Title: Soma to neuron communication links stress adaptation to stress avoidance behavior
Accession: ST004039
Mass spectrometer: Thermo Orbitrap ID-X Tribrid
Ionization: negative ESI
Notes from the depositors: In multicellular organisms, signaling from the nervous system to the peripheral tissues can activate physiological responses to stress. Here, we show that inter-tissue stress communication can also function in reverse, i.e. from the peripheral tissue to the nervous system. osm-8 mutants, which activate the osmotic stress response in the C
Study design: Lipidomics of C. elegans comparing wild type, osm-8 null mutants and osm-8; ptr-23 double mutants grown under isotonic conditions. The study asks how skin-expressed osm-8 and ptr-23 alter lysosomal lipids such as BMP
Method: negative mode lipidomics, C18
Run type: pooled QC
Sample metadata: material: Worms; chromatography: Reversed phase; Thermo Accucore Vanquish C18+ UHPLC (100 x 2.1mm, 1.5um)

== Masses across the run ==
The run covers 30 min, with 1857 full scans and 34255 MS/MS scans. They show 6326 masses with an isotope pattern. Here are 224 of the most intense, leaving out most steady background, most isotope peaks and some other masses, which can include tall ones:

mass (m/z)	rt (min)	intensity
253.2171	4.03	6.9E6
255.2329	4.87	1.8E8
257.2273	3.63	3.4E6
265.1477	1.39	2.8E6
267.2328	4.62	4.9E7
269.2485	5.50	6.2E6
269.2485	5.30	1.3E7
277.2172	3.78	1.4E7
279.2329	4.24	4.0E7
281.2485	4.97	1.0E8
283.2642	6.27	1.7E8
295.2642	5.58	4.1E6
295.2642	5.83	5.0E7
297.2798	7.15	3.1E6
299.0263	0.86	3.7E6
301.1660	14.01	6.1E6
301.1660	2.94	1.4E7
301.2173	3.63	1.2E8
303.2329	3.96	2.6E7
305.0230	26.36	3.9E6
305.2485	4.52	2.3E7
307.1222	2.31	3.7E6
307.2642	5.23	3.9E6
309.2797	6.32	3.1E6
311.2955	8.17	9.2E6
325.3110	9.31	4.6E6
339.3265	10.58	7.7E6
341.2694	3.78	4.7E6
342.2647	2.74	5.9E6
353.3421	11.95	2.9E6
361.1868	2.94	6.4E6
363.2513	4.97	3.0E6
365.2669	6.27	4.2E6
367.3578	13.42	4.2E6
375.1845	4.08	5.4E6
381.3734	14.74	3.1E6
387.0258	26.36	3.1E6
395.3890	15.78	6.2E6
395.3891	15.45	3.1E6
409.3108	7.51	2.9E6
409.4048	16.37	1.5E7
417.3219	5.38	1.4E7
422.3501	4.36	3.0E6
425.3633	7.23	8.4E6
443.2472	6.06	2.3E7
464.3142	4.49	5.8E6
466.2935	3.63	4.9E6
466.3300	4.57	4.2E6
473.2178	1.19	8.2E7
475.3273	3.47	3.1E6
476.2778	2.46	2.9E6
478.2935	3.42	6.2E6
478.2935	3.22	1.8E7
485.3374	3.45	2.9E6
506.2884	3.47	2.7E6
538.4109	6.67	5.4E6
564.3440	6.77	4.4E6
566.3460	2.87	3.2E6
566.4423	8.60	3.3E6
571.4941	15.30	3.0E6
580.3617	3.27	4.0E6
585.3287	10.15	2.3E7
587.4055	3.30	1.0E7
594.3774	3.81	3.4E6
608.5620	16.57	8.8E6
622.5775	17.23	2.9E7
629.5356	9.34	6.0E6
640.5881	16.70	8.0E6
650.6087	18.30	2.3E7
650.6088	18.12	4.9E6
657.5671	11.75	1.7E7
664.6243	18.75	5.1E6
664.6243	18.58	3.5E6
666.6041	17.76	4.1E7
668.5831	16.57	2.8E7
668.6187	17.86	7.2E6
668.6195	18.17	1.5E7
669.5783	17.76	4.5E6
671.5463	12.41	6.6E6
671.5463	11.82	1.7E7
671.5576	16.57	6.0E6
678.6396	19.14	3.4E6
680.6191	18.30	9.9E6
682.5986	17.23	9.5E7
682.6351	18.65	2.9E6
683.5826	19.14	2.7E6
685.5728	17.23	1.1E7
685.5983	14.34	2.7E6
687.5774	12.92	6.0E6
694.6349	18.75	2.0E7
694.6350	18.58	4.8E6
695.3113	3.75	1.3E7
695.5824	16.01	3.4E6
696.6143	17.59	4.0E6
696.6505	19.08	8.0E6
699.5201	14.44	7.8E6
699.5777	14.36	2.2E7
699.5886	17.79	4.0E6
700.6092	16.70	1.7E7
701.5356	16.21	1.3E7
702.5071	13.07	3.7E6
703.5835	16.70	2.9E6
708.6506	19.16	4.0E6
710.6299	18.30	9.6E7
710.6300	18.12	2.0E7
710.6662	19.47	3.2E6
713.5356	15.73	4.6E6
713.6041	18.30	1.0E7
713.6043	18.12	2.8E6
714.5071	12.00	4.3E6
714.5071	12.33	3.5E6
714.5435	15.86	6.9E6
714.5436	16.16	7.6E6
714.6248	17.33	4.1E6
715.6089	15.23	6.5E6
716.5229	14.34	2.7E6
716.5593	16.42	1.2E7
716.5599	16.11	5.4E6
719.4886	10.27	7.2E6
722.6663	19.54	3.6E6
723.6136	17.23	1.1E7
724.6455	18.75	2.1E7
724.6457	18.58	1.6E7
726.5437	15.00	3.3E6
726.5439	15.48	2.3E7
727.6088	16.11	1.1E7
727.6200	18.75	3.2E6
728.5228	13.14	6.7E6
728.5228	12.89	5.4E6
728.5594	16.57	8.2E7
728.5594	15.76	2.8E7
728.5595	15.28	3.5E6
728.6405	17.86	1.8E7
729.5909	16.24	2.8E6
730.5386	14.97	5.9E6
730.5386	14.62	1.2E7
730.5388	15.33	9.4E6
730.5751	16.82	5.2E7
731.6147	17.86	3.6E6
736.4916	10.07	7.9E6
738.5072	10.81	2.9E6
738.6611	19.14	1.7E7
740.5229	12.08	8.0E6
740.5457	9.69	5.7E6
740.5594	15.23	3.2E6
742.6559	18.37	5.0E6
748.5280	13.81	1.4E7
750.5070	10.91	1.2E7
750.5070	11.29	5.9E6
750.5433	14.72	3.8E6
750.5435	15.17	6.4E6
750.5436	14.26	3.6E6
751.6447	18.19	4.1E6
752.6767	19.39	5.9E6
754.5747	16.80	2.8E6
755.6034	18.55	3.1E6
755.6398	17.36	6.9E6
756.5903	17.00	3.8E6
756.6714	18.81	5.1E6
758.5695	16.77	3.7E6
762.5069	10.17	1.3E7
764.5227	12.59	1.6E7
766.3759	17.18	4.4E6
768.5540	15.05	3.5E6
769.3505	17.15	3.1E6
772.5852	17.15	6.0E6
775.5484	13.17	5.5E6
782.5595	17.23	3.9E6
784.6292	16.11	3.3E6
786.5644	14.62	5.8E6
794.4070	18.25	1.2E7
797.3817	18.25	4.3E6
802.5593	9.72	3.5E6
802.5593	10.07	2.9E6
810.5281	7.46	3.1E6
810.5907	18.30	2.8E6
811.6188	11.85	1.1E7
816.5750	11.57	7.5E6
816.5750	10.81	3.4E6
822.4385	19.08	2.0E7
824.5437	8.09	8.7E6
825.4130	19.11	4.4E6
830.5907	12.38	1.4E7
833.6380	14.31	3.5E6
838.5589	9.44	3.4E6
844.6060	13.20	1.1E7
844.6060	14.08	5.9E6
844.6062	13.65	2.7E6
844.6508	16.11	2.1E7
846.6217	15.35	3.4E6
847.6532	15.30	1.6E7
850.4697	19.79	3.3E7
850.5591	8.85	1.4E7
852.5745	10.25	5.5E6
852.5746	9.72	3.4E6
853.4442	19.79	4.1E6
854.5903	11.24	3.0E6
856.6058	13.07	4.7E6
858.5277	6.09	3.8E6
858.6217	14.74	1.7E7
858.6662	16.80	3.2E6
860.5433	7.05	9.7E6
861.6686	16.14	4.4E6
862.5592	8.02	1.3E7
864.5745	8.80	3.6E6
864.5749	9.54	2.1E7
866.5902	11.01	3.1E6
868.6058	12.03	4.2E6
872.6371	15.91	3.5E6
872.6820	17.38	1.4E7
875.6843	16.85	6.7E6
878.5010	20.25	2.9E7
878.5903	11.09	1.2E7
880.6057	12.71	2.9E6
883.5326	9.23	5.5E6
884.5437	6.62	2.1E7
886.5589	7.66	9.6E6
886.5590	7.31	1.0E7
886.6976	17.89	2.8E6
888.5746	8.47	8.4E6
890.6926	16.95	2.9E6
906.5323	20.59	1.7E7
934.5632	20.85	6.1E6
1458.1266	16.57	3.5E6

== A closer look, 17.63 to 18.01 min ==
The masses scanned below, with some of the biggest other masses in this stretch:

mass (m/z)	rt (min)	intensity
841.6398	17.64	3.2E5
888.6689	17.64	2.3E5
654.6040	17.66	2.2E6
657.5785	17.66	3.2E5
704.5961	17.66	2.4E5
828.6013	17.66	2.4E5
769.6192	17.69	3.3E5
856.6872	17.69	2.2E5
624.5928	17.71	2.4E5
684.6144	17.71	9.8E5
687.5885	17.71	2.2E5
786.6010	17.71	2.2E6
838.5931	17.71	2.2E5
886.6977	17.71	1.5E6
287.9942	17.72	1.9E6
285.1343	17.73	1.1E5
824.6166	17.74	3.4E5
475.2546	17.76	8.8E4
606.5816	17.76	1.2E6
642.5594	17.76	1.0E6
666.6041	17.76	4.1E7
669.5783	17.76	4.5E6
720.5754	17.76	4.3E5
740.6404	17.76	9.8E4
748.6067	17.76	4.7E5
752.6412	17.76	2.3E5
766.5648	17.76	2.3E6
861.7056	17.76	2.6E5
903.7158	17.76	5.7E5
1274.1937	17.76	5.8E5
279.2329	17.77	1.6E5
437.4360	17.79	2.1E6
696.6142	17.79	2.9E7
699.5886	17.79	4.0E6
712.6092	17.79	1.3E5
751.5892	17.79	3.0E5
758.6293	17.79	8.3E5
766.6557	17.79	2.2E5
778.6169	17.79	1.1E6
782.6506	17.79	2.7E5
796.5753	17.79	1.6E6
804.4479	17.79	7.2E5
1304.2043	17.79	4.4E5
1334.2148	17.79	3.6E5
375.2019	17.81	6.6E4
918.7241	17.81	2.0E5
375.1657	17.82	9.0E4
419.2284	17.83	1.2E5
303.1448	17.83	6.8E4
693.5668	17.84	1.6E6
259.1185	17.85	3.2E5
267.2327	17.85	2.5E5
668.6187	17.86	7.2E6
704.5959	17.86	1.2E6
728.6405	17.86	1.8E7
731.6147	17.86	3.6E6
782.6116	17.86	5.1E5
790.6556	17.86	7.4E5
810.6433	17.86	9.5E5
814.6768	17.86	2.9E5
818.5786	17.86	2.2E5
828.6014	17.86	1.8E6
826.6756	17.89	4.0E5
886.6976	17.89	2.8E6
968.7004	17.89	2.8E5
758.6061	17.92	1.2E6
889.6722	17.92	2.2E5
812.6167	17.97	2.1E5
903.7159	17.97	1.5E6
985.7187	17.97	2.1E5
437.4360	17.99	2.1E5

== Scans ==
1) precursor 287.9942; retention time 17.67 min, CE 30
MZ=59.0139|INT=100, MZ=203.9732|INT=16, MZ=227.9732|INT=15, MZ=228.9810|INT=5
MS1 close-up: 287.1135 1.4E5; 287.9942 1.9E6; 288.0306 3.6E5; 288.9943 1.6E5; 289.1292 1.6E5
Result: Neutral losses: C2H4O2 to 227.9732. Candidate ion formulas, none certain: C8H8N3O5P2- 0.65; C6H11NO8PS- 0.12. The first would be C8H9N3O5P2 as [M-H]-. Under C8H8N3O5P2-: fragments: 227.9732 C6H4N3O3P2-, 203.9732 C4H4N3O3P2-, 59.0139 C2H3O2-.

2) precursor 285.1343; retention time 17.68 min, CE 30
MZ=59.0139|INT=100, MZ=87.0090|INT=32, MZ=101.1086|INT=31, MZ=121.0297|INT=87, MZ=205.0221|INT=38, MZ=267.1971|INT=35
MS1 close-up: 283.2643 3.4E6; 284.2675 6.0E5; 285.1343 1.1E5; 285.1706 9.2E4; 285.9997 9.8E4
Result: Ion formula probably C14H21O6-. The spectrum may be mixed.
Peak assignments:
- 121.0297: C7H5O2- (C7H16O4 lost)
- 87.0090: C3H3O3- (C11H18O3 lost)
- 59.0139: C2H3O2-

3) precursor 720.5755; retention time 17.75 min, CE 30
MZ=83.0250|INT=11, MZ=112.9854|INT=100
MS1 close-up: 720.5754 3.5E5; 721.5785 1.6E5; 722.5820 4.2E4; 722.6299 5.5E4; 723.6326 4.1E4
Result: Ion formula C41H77F3NO5-; adduct and structure open. Likely class: Sphingolipids. Another ion of the same compound would help confirm this.
Peak assignments:
- 112.9854: C2F3O2-

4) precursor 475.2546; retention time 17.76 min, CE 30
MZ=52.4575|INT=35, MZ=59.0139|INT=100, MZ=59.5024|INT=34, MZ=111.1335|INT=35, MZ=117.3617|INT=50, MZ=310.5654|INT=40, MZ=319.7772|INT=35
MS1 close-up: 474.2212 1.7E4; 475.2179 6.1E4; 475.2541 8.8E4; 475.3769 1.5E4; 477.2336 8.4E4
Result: Ion formula probably C23H39O10-. Another ion of the same compound would help confirm this. Some main peaks are unassigned, so the spectrum may be mixed.

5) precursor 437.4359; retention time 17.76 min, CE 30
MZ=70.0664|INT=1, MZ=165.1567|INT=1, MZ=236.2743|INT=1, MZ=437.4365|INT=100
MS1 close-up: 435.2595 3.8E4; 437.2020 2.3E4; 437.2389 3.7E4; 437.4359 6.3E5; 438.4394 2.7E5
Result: Ion formula probably C29H57O2-. A better scan would help confirm this.

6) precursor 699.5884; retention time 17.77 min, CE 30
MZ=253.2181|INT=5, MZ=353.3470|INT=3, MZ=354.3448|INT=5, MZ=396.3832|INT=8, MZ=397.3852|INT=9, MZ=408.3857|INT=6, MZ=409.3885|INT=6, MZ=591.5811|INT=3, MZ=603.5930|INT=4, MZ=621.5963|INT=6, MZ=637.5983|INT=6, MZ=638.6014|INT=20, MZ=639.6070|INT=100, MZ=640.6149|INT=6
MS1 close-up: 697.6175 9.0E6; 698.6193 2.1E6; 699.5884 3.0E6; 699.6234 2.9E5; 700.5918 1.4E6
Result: Likely inorganic or metal-containing ion. A better scan would help confirm this.

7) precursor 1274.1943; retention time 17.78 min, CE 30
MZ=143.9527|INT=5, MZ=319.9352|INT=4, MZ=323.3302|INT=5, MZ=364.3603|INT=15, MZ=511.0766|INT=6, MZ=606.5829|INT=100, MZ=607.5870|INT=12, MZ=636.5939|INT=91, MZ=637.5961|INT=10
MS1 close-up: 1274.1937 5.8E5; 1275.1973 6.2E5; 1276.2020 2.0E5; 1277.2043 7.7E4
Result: Ion formula probably C80H157N2O8-. Some main peaks are unassigned, so the spectrum may be mixed.

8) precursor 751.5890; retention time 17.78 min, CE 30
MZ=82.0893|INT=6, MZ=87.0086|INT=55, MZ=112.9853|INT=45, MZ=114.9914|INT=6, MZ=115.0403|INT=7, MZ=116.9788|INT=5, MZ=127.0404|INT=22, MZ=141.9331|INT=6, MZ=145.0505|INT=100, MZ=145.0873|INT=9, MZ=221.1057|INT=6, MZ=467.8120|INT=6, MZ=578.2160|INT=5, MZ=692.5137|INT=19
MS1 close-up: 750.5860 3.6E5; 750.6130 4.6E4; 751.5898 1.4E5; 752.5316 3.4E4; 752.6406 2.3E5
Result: No confident match or formula.

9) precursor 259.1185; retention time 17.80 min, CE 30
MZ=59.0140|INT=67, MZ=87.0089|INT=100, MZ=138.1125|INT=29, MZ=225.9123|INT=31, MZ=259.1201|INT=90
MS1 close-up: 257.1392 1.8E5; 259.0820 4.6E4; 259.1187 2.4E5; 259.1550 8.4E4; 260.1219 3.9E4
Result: Ion formula C12H19O6-; adduct and structure open.
Peak assignments:
- 259.1201: C12H19O6- precursor
- 87.0089: C3H3O3- (C9H16O3 lost)
- 59.0140: C2H3O2-
Structure candidates for C12H20O6 [M-H]-, most likely first:
- 8-[(2S,4S)-2,4-dihydroxy-3-oxooxolan-2-yl]octanoic acid, O=C(O)CCCCCCCC1(O)OCC(O)C1=O (18%)
- not listed (82%)

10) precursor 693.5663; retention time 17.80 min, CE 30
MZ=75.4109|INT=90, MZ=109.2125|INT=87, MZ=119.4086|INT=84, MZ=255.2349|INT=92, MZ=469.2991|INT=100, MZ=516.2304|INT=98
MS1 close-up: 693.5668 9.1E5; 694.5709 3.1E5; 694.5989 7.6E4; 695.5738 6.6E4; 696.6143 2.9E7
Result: Ion formula probably C42H77O7-. Some main peaks are unassigned, so the spectrum may be mixed.

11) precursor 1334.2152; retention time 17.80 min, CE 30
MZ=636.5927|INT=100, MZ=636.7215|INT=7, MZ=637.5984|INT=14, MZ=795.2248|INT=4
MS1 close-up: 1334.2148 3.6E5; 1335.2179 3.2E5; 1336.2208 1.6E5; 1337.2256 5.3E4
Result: Ion formula probably C82H161N2O10-. Another ion of the same compound would help confirm this. Some main peaks are unassigned, so the spectrum may be mixed.

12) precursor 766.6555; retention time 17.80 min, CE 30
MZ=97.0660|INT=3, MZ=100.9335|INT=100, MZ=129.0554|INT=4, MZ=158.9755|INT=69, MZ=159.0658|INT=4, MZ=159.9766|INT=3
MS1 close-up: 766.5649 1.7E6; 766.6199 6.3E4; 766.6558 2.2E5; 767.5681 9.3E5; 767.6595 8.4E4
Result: Ion formula probably C46H88NO7-. Another ion of the same compound would help confirm this. Some main peaks are unassigned, so the spectrum may be mixed. The spectrum may be mixed.

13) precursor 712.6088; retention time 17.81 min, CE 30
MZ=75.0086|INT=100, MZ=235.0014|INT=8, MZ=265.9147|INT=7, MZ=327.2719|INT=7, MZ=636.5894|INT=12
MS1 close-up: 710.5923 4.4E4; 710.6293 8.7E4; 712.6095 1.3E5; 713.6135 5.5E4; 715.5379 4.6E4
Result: Ion formula probably C42H82NO7-. Another ion of the same compound would help confirm this.
Peak assignments:
- 75.0086: C2H3O3-

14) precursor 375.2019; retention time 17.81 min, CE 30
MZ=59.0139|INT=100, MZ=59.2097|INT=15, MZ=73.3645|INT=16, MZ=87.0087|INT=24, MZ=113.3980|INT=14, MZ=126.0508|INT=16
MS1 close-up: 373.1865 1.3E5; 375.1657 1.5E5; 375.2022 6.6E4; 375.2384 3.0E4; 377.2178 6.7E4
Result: Ion formula C18H31O8-; adduct and structure open. The spectrum may be mixed.
Peak assignments:
- 87.0087: C3H3O3-
- 59.0139: C2H3O2-

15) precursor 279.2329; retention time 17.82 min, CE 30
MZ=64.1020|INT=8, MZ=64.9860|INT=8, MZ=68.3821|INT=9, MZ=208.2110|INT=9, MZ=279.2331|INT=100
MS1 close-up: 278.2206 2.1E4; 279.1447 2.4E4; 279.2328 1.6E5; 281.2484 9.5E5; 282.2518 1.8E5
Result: Ion formula probably C18H31O2-. Possibly formed in the source.

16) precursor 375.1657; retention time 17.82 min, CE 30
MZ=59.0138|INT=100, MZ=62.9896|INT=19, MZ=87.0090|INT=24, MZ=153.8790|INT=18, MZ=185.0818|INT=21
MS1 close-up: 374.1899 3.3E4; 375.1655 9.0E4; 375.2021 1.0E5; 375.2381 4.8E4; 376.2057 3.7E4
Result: Ion formula probably C17H27O9-. The spectrum may be mixed.
Peak assignments:
- 185.0818: C9H13O4- (C8H14O5 lost)
- 87.0090: C3H3O3-
- 59.0138: C2H3O2-

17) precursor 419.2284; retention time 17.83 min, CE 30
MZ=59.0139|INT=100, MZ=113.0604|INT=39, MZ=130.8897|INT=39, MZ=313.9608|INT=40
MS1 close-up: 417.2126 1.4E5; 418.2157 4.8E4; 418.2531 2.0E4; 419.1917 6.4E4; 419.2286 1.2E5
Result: Ion formula C20H35O9-; adduct and structure open. A better scan would help confirm this.
Peak assignments:
- 113.0604: C6H9O2-
- 59.0139: C2H3O2-

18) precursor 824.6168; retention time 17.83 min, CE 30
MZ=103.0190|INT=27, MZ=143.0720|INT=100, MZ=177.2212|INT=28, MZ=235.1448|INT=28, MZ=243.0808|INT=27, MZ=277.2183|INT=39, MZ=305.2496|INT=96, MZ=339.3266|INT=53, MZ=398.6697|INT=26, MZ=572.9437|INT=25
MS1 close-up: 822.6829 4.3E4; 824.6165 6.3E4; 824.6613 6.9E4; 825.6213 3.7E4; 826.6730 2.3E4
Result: Ion formula C47H87NO8P-; adduct and structure open. Likely class: Glycerophospholipids.
Peak assignments:
- 339.3266: C22H43O2-
- 243.0808: C18H11O-
- 143.0720: C7H11O3-

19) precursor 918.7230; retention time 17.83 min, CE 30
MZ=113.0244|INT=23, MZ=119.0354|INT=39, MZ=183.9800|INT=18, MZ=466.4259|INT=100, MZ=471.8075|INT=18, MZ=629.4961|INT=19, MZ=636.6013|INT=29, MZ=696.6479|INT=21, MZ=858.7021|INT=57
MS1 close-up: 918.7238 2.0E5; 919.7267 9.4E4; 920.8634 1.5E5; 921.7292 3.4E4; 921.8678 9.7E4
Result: Likely formula C49H97NO10 ([M+CH3COO]-, ion C51H100NO12-).
Peak assignments:
- 858.7021: C49H96NO10- (C2H4O2 lost)
- 466.4259: C29H56NO3-
- 119.0354: C4H7O4-
- 113.0244: C5H5O3-

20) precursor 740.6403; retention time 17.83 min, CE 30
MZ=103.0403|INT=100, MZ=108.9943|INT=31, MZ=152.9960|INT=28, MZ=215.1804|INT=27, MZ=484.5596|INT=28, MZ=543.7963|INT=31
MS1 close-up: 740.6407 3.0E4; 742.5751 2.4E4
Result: A weak lead: Cer 42:1;O4, C42H83NO5, [M+CH3COO]-.
Peak assignments:
- 215.1804: C16H23-
- 103.0403: C4H7O3-

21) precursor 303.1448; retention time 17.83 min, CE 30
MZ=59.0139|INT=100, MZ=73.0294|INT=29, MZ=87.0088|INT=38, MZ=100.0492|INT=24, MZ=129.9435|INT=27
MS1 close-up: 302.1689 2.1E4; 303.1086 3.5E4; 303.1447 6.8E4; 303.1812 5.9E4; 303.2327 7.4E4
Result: Ion formula probably C14H23O7-. The spectrum may be mixed.
Peak assignments:
- 87.0088: C3H3O3-
- 73.0294: C3H5O2-
- 59.0139: C2H3O2-

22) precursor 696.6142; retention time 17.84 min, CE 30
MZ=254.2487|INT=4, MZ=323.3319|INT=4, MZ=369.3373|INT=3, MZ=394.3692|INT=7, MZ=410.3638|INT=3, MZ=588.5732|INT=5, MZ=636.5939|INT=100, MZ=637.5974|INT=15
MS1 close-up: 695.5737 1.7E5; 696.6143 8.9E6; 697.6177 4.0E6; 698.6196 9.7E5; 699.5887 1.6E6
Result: Ion formula C42H82NO6-; adduct and structure open.
Peak assignments:
- 636.5939: C40H78NO4- (C2H4O2 lost)
- 588.5732: C39H74NO2- (C3H8O4 lost)
- 394.3692: C25H48NO2-

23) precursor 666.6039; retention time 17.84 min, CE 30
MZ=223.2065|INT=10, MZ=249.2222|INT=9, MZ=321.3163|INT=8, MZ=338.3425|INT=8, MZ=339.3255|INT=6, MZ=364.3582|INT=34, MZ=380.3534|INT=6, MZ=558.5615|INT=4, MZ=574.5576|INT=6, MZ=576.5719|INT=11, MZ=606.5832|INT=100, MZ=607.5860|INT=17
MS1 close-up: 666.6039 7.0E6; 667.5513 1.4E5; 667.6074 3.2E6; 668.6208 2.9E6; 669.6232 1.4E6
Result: Elutes with scan 13, and the two masses fit one molecule, C41H81NO5, as [M+HCOO]- there and [M-H]- here. The ion is then C41H80NO5-.
Peak assignments:
- 606.5832: C39H76NO3- (C2H4O2 lost)
- 576.5719: C38H74NO2- (C3H6O3 lost)
- 574.5576: C38H72NO2- (C3H8O3 lost)
- 558.5615: C38H72NO- (C3H8O4 lost)
- 380.3534: C24H46NO2-
- 364.3582: C24H46NO-
- 338.3425: C22H44NO-
- 321.3163: C22H41O-
- 249.2222: C17H29O-
- 223.2065: C15H27O-

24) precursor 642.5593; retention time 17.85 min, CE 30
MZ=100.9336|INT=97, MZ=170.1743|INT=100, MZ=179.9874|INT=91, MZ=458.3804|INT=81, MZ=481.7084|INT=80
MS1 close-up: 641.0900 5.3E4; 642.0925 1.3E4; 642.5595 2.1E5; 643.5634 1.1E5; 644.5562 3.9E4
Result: Ion formula C39H77ClNO3-; adduct and structure open. Another ion of the same compound would help confirm this. Some main peaks are unassigned, so the spectrum may be mixed.

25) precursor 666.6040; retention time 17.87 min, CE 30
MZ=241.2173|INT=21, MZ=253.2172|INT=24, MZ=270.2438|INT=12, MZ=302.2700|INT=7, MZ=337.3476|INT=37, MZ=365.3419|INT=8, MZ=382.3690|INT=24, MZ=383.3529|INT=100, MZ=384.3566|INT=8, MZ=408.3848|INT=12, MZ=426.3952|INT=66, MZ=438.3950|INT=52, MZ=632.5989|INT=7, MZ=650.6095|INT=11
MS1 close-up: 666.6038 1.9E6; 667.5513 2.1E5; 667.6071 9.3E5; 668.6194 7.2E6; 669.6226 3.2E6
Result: Comes out with scan 13, and together they fit one molecule, C41H81NO5, as [M+HCOO]- there and [M-H]- here. So this ion is probably C41H80NO5-.
Peak assignments:
- 438.3950: C27H52NO3-
- 426.3952: C26H52NO3-
- 408.3848: C26H50NO2-
- 383.3529: C24H47O3-
- 382.3690: C24H48NO2-
- 365.3419: C24H45O2-
- 337.3476: C23H45O-
- 302.2700: C17H36NO3-
- 270.2438: C16H32NO2-
- 253.2172: C16H29O2-
- 241.2173: C15H29O2-

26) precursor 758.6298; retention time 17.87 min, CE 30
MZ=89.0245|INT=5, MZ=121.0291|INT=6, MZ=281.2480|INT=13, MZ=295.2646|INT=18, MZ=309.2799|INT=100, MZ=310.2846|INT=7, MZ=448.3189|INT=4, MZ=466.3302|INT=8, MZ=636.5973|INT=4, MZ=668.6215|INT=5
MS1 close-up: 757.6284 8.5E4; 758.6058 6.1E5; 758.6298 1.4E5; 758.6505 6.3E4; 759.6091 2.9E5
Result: Candidate ion formulas, none certain: C47H84NO6- 0.86. Under C47H84NO6-: assigned ions: 309.2799 C20H37O2-, 295.2646 C19H35O2-, 281.2480 C18H33O2-, 121.0291 C7H5O2-, 89.0245 C3H5O3-. The spectrum may be mixed.

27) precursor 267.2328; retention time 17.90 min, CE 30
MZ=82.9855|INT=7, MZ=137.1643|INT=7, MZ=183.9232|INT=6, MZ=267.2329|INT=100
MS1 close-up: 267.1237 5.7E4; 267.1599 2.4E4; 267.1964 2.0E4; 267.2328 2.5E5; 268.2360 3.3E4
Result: Ion formula probably C17H31O2-. A better scan would help confirm this.

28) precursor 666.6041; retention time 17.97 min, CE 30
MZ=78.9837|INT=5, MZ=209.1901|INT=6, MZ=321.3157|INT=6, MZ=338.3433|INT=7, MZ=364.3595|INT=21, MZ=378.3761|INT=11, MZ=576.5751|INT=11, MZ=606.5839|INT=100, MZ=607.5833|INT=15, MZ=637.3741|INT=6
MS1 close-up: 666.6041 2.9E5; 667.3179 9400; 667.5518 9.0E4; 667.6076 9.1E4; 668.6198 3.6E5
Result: Appears at about the same time as scan 13, and the two masses fit one molecule, C41H81NO5, as [M+HCOO]- there and [M-H]- here. The ion is then C41H80NO5-.
Peak assignments:
- 606.5839: C39H76NO3- (C2H4O2 lost)
- 338.3433: C22H44NO-
- 321.3157: C22H41O-
- 209.1901: C14H25O-

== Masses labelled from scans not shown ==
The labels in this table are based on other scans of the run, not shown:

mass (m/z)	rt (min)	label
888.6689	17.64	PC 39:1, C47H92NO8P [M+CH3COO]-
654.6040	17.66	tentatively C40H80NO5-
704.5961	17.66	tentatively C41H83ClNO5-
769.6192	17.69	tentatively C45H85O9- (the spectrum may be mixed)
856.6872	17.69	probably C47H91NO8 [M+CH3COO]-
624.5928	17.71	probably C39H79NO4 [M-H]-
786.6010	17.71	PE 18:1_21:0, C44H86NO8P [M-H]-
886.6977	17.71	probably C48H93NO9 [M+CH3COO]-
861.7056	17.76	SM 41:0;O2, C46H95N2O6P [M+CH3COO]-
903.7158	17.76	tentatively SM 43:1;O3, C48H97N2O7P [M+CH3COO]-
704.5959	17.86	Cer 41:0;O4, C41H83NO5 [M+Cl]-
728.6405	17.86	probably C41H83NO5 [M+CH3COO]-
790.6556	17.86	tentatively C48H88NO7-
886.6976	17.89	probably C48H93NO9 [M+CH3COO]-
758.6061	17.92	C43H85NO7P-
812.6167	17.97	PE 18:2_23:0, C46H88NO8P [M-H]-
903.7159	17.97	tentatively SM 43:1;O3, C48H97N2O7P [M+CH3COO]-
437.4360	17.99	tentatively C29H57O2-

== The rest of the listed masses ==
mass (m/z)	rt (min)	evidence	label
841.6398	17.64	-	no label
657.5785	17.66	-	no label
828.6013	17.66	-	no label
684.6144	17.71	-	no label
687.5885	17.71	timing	probably [M+NO3]- of the molecule that gives 624.5928 (C39H79NO4)
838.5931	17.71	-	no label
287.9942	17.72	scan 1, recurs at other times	no label (perhaps background, or a peak's tail)
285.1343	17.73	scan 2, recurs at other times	tentatively C14H21O6- (the spectrum may be mixed) (perhaps background, or a peak's tail)
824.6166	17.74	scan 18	C47H87NO8P-
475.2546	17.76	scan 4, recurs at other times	tentatively C23H39O10- (the spectrum may be mixed) (perhaps background, or a peak's tail)
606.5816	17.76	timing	probably [M-H]- of the molecule that gives 666.6041 (C39H77NO3)
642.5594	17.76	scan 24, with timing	probably [M+Cl]- of the molecule that gives 666.6041 (C39H77NO3)
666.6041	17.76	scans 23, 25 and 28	C41H80NO5-, which with 606.5816, 642.5594, 669.5783 and 720.5754 fits [M+CH3COO]- of C39H77NO3
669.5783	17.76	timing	probably [M+NO3]- of the molecule that gives 666.6041 (C39H77NO3)
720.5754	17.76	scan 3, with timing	probably [M+CF3COO]- of the molecule that gives 666.6041 (C39H77NO3)
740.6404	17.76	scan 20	tentatively Cer 42:1;O4, C42H83NO5 [M+CH3COO]-
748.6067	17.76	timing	probably [M-H+HCOONa]- of the molecule that gives 740.6404 (tentatively Cer 42:1;O4)
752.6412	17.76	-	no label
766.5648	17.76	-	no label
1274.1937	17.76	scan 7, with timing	probably [2M-H]- of the molecule that gives 696.6142 (C40H79NO4)
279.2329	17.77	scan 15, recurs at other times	tentatively C18H31O2- (perhaps background, or a peak's tail)
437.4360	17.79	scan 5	tentatively C29H57O2-
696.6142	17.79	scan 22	C42H82NO6-, which with 699.5886 and 1274.1937 fits [M+CH3COO]- of C40H79NO4
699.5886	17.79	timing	probably [M+NO3]- of the molecule that gives 696.6142 (C40H79NO4)
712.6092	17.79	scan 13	tentatively C42H82NO7-
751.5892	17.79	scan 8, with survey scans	probably an isotope peak of 750.5859
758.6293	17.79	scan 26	no label
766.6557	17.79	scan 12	tentatively C46H88NO7- (the spectrum may be mixed)
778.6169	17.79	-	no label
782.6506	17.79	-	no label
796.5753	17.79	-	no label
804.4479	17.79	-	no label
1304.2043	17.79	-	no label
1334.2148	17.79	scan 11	tentatively C82H161N2O10- (the spectrum may be mixed)
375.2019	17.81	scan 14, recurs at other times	C18H31O8- (the spectrum may be mixed) (perhaps background, or a peak's tail)
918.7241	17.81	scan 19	probably C49H97NO10 [M+CH3COO]-
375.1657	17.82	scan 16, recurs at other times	tentatively C17H27O9- (the spectrum may be mixed) (perhaps background, or a peak's tail)
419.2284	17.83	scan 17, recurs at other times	probably C20H35O9- (perhaps background, or a peak's tail)
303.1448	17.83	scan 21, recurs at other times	tentatively C14H23O7- (the spectrum may be mixed) (perhaps background, or a peak's tail)
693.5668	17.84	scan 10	tentatively C42H77O7- (the spectrum may be mixed)
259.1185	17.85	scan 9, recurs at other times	C12H19O6- (perhaps background, or a peak's tail)
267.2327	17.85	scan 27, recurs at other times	tentatively C17H31O2- (perhaps background, or a peak's tail)
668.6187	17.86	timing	probably [M-H]- of the molecule that gives 704.5959 (Cer 41:0;O4)
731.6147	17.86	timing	probably [M+NO3]- of the molecule that gives 704.5959 (Cer 41:0;O4)
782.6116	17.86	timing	probably [M+CF3COO]- of the molecule that gives 704.5959 (Cer 41:0;O4)
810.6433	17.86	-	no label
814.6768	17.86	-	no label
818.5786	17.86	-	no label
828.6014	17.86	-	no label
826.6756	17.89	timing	probably [M-H]- of the molecule that gives 886.6976 (C48H93NO9)
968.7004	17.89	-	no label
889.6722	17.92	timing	probably [M+NO3]- of the molecule that gives 886.6976 (C48H93NO9)
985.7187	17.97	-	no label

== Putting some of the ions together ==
- At 17.71 min, 2 masses probably come from one molecule, C39H79NO4: 624.5928 [M-H]- and 687.5885 [M+NO3]-.
- At 17.76 min, 2 masses probably come from one molecule, tentatively Cer 42:1;O4 (C42H83NO5): 740.6404 [M+CH3COO]- and 748.6067 [M-H+HCOONa]-.
- At 17.76 min, 5 masses probably come from one molecule, C39H77NO3: 666.6041 [M+CH3COO]-, 606.5816 [M-H]-, 642.5594 [M+Cl]-, 669.5783 [M+NO3]- and 720.5754 [M+CF3COO]-.
- At 17.79 min, 3 masses probably come from one molecule, C40H79NO4: 696.6142 [M+CH3COO]-, 699.5886 [M+NO3]- and 1274.1937 [2M-H]-.
- At 17.86 min, 4 masses probably come from one molecule, Cer 41:0;O4 (C41H83NO5): 704.5959 [M+Cl]-, 668.6187 [M-H]-, 731.6147 [M+NO3]- and 782.6116 [M+CF3COO]-.
- At 17.89 min, 3 masses probably come from one molecule, C48H93NO9: 886.6976 [M+CH3COO]-, 826.6756 [M-H]- and 889.6722 [M+NO3]-.